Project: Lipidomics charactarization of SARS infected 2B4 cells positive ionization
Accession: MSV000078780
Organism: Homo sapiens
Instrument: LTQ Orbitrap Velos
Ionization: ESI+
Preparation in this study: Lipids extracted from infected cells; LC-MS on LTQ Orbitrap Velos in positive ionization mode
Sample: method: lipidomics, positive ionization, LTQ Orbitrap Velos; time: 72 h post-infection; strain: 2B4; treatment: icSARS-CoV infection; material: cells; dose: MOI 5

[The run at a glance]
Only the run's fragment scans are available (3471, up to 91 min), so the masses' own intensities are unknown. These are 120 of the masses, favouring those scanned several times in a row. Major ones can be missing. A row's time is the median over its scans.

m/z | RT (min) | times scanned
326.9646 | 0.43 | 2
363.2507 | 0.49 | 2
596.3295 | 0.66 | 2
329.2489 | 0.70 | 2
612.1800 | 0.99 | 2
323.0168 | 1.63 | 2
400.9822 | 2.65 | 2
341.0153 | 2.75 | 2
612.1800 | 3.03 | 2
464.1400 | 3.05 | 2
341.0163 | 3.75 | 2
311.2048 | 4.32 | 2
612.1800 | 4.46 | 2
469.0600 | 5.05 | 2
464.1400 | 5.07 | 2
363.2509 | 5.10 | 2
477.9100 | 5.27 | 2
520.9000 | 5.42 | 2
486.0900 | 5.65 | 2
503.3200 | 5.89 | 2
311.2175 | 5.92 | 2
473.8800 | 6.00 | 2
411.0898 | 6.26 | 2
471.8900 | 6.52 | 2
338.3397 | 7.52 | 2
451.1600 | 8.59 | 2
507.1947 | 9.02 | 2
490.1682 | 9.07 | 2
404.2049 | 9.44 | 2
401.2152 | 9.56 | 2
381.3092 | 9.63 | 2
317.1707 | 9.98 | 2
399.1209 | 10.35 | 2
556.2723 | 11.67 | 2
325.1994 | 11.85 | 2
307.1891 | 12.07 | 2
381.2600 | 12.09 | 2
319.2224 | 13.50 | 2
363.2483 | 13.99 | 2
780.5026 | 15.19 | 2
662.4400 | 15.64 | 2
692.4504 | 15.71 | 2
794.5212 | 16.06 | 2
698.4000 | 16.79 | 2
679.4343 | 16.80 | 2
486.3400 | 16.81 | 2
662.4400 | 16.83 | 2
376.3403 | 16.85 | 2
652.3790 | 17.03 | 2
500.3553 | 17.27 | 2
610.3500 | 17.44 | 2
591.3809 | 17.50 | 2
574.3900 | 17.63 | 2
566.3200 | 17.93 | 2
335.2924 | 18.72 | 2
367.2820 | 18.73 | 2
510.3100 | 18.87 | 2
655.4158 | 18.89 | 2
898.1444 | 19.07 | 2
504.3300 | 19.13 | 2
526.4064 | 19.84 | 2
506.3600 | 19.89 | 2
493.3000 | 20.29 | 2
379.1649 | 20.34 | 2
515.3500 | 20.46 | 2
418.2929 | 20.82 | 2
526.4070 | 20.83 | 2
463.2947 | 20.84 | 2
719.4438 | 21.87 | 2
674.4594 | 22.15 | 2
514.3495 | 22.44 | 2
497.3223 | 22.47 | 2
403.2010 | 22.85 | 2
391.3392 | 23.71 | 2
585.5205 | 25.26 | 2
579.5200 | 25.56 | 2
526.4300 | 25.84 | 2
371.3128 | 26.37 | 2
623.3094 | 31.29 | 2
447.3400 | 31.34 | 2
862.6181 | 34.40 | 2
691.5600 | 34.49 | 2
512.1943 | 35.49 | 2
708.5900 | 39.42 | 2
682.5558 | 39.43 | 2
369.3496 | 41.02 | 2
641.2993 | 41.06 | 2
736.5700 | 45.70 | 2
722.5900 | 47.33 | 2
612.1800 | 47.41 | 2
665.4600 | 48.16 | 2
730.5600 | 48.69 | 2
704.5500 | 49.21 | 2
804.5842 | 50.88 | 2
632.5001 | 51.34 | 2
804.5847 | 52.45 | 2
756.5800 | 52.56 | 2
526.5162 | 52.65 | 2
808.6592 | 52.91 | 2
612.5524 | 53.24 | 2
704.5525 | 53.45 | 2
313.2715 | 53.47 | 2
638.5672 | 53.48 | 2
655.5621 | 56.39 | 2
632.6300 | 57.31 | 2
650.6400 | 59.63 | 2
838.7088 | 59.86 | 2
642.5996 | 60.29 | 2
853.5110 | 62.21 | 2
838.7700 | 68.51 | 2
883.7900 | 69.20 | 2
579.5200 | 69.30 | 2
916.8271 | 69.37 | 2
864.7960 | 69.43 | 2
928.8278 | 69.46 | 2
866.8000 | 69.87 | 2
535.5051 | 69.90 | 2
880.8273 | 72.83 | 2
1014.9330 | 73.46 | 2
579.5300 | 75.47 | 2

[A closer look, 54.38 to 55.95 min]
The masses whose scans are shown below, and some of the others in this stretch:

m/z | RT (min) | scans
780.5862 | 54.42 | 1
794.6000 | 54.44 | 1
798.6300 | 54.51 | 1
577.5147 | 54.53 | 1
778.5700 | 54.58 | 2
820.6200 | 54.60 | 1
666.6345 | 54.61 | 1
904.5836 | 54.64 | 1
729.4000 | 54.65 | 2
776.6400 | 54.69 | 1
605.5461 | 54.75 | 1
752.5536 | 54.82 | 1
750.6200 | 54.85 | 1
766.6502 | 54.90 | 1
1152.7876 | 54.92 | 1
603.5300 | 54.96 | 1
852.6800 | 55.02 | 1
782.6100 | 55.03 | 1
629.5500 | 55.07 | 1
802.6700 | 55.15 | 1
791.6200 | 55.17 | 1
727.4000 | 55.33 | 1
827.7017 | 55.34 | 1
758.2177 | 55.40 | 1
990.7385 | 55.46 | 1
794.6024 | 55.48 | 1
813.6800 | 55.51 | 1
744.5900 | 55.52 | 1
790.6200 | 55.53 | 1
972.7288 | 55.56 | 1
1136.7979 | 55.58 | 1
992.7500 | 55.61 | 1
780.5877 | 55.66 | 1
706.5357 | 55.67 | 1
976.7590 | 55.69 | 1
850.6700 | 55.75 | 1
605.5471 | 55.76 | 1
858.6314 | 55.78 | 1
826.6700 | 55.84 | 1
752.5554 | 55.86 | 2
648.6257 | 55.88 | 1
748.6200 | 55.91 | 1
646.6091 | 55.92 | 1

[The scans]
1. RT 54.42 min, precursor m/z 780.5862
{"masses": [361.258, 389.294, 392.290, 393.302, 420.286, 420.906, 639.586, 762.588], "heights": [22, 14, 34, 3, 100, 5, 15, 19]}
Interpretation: Best ion formula, uncertain: C45H83NO7P+. A better scan would help confirm this. Confidence 0.77.
Fragment ions:
- 361.258: C22H35NO3+•
- 392.290: C20H43NO4P+

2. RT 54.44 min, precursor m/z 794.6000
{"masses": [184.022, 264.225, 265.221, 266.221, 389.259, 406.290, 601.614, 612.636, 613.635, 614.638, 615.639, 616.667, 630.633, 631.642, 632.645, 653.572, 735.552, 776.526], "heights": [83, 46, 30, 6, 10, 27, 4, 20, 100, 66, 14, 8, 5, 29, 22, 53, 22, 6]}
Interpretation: Best ion formula, uncertain: C46H85NO7P+. A better scan would help confirm this.

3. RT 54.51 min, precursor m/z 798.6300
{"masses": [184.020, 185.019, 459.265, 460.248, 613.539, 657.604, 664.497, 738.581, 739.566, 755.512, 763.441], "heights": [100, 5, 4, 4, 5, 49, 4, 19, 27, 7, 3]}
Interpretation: Best ion formula, uncertain: C44H90NNaO7P+. This ion alone may not settle the call.

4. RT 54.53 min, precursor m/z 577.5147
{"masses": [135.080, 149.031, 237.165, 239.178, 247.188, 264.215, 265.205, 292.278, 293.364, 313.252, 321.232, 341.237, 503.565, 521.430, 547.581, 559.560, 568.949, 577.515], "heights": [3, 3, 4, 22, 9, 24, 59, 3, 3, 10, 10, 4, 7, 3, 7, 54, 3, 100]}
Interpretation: Composition C37H69O4+; not identified further. A better scan would help confirm this. Some main peaks are unassigned, so the spectrum may be mixed.

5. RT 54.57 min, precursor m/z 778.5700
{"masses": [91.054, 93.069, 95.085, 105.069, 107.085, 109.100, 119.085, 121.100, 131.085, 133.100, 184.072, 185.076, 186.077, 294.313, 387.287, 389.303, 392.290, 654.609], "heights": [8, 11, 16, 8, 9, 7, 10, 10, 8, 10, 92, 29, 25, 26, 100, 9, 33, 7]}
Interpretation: Composition C45H81NO7P+; not identified further. A better scan would help confirm this. Confidence 0.91.
Fragment ions:
- 91.054: C7H7+
- 93.069: C7H9+
- 95.085: C7H11+
- 105.069: C8H9+
- 107.085: C8H11+
- 109.100: C8H13+
- 119.085: C9H11+
- 121.100: C9H13+
- 131.085: C10H11+
- 133.100: C10H13+
- 184.072: C5H15NO4P+
- 294.313: C20H40N+
- 387.287: C25H39O3+
- 389.303: C25H41O3+
- 392.290: C20H43NO4P+

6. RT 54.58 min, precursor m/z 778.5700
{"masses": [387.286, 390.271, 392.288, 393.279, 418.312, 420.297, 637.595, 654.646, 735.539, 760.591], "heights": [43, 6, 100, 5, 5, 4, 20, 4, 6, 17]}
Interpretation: Composition C45H81NO7P+; not identified further.

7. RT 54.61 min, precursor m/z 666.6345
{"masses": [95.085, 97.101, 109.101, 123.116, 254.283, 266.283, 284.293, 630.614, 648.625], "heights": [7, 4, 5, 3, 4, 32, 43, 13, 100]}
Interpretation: A weak lead: Cer 42:1;O3, C42H83NO4, [M+H]+. Confidence 0.61.
Fragment ions:
- 95.085: C7H11+
- 109.101: C8H13+
- 266.283: C18H36N+
- 284.293: C18H38NO+
- 630.614: C42H80NO2+ (2 H2O lost)
- 648.625: C42H82NO3+ (H2O lost)

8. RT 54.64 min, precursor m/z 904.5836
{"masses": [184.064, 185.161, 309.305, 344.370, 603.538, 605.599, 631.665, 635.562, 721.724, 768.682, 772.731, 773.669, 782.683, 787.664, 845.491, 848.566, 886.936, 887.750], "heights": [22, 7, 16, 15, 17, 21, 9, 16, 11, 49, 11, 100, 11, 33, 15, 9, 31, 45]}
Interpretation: Best ion formula, uncertain: C47H87NO13P+. A better scan would help confirm this. Some main peaks are unassigned, so the spectrum may be mixed.

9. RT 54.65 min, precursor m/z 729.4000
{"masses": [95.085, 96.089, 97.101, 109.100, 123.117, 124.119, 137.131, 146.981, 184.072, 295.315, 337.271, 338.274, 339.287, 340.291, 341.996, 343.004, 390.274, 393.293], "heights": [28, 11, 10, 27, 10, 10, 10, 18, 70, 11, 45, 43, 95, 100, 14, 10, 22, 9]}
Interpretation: Fragments with one fitting formula: 137.131 C10H17+, 123.117 C9H15+, 109.100 C8H13+, 97.101 C7H13+, 95.085 C7H11+.

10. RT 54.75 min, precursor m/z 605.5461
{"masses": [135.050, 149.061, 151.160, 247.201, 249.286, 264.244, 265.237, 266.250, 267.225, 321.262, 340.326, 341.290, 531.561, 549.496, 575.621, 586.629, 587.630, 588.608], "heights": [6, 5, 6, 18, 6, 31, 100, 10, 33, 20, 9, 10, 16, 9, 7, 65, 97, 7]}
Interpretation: Composition C39H73O4+; not identified further. A better scan would help confirm this.

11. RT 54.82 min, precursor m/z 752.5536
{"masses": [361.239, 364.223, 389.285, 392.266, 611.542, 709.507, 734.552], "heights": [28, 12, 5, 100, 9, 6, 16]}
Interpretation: A weak lead: PE O-38:5, C43H78NO7P, [M+H]+. Confidence 0.64.
Fragment ions:
- 361.239: C25H31NO+•
- 364.223: C17H35NO5P+

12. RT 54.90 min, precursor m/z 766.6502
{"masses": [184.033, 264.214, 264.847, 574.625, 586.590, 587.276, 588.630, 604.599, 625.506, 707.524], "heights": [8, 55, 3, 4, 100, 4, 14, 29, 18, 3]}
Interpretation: Likely the lipid HexCer 40:1;O2 (C46H89NO8, [M+H-H2O]+). Confidence 0.77.
Fragment ions:
- 574.625: C40H80N+
- 586.590: C40H76NO+
- 604.599: C40H78NO2+

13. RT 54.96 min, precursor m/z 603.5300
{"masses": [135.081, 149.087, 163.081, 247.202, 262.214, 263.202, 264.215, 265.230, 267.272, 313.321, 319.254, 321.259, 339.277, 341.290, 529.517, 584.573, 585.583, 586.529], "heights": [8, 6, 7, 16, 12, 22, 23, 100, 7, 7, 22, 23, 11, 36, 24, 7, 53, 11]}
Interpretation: Best ion formula, uncertain: C39H71O4+. A better scan would help confirm this.

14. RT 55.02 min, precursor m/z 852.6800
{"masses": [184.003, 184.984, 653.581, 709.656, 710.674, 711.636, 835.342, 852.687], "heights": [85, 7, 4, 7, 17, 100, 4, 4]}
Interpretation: Best ion formula, uncertain: C50H95NO7P+. A better scan would help confirm this. Confidence 0.70.
Fragment ions:
- 184.984: C3H6O7P+
- 709.656: C45H90O3P+
- 711.636: C44H88O4P+
- 852.687: C50H95NO7P+ (precursor)

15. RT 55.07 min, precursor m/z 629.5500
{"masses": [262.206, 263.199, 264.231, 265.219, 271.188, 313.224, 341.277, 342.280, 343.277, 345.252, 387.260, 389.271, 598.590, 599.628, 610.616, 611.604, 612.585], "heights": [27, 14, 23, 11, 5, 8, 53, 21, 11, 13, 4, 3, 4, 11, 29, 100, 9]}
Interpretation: Best ion formula, uncertain: C41H73O4+. A better scan would help confirm this. Some main peaks are unassigned, so the spectrum may be mixed.

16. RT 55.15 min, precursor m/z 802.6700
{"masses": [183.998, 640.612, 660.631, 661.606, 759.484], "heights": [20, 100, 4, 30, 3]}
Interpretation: Best ion formula, uncertain: C46H92NO9+. A better scan would help confirm this. Confidence 0.81.
Fragment ions:
- 640.612: C44H80O2+•

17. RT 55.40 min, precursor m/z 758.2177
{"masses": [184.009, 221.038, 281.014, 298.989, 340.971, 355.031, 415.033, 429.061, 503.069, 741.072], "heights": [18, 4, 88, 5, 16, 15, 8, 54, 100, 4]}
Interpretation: Reads as siloxane background ion. A better scan would help confirm this. Confidence 0.93.

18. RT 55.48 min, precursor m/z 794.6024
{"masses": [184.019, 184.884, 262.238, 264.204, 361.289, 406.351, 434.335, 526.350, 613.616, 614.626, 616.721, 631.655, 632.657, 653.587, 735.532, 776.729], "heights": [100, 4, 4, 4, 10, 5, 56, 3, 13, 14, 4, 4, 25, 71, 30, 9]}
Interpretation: Best ion formula, uncertain: C46H85NO7P+.

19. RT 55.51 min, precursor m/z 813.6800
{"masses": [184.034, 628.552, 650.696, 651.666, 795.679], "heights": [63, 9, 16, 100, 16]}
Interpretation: Best ion formula, uncertain: C47H94N2O6P+. A better scan would help confirm this. Confidence 0.69.

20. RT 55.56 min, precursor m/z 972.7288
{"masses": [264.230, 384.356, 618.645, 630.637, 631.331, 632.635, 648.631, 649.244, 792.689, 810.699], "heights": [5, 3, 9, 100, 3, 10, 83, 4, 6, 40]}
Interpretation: Best ion formula, uncertain: C54H102NO13+. A better scan would help confirm this.

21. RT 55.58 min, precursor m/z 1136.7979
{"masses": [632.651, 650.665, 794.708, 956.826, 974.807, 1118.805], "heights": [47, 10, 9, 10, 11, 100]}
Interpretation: Best ion formula, uncertain: C60H114NO18+. A better scan would help confirm this. Some main peaks are unassigned, so the spectrum may be mixed.

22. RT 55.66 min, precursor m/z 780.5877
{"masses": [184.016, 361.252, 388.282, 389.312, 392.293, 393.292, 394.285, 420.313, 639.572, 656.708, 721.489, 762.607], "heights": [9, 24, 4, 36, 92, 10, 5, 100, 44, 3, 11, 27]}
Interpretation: Likely the lipid PE O-40:5 (C45H82NO7P, [M+H]+). A better scan would help confirm this. Confidence 0.73.
Fragment ions:
- 361.252: C26H33O+
- 388.282: C24H38NO3+
- 392.293: C27H38NO+

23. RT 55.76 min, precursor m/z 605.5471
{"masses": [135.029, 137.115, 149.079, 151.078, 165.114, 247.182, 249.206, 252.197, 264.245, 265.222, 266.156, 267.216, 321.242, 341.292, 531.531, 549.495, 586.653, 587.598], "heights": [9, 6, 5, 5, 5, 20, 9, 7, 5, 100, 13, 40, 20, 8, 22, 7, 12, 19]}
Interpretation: Composition C39H73O4+; not identified further. A better scan would help confirm this.

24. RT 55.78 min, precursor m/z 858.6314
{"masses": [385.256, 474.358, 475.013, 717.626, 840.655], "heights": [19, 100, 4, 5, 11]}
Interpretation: Likely the lipid PE 46:6 (C51H90NO8P, [M+H-H2O]+). Confidence 0.70.
Fragment ions:
- 717.626: C46H86O3P+

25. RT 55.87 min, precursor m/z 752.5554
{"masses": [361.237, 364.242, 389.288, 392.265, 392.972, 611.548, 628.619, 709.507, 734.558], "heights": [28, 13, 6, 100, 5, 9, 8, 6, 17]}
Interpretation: Best ion formula, uncertain: C43H79NO7P+. Confidence 0.65.
Fragment ions:
- 611.548: C38H76O3P+

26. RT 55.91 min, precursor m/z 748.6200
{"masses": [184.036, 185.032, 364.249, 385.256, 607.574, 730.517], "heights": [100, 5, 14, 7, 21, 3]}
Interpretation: Likely the lipid PC O-34:0 (C42H86NO7P, [M+H]+). Confidence 0.89.
Fragment ions:
- 184.036: C4H11NO5P+

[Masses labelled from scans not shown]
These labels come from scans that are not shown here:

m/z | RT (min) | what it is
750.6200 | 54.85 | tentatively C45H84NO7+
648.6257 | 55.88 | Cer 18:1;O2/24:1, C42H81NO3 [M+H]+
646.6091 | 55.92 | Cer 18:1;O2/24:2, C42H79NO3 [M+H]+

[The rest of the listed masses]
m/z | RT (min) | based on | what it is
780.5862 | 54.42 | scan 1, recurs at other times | tentatively C45H83NO7P+ (perhaps background, or a peak's tail)
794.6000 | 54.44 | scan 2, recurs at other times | tentatively C46H85NO7P+ (perhaps background, or a peak's tail)
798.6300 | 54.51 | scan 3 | tentatively C44H90NNaO7P+
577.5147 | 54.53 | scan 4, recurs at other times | probably C37H69O4+ (the spectrum may be mixed) (perhaps background, or a peak's tail)
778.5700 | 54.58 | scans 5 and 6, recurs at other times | probably C45H81NO7P+ (perhaps background, or a peak's tail)
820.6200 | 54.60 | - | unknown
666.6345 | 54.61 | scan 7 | tentatively Cer 42:1;O3, C42H83NO4 [M+H]+
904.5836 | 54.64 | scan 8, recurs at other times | tentatively C47H87NO13P+ (the spectrum may be mixed) (perhaps background, or a peak's tail)
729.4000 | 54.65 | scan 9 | unknown
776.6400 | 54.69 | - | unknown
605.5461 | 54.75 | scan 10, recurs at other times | probably C39H73O4+ (perhaps background, or a peak's tail)
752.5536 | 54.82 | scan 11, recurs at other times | tentatively PE O-38:5, C43H78NO7P [M+H]+ (perhaps background, or a peak's tail)
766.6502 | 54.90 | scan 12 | likely HexCer 40:1;O2, C46H89NO8 [M+H-H2O]+
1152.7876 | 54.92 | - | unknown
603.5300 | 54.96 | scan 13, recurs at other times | tentatively C39H71O4+ (perhaps background, or a peak's tail)
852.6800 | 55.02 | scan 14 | tentatively C50H95NO7P+
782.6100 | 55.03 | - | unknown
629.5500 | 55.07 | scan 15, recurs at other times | tentatively C41H73O4+ (the spectrum may be mixed) (perhaps background, or a peak's tail)
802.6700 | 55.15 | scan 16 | tentatively C46H92NO9+
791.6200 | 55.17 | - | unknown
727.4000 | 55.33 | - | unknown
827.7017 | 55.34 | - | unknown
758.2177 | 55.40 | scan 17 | probably a siloxane background ion
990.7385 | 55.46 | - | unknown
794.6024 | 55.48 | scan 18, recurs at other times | tentatively C46H85NO7P+ (perhaps background, or a peak's tail)
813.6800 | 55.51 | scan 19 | tentatively C47H94N2O6P+
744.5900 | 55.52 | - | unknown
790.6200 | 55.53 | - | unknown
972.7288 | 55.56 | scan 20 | tentatively C54H102NO13+
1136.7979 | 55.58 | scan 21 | tentatively C60H114NO18+ (the spectrum may be mixed)
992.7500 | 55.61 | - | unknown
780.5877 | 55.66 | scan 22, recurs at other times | likely PE O-40:5, C45H82NO7P [M+H]+ (perhaps background, or a peak's tail)
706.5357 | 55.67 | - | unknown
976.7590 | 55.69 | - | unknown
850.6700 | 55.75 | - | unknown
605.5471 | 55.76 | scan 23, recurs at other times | probably C39H73O4+ (perhaps background, or a peak's tail)
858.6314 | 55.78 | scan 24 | likely PE 46:6, C51H90NO8P [M+H-H2O]+
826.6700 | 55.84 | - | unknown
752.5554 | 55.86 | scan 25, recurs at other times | tentatively C43H79NO7P+ (perhaps background, or a peak's tail)
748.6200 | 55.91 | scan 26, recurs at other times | likely PC O-34:0, C42H86NO7P [M+H]+ (perhaps background, or a peak's tail)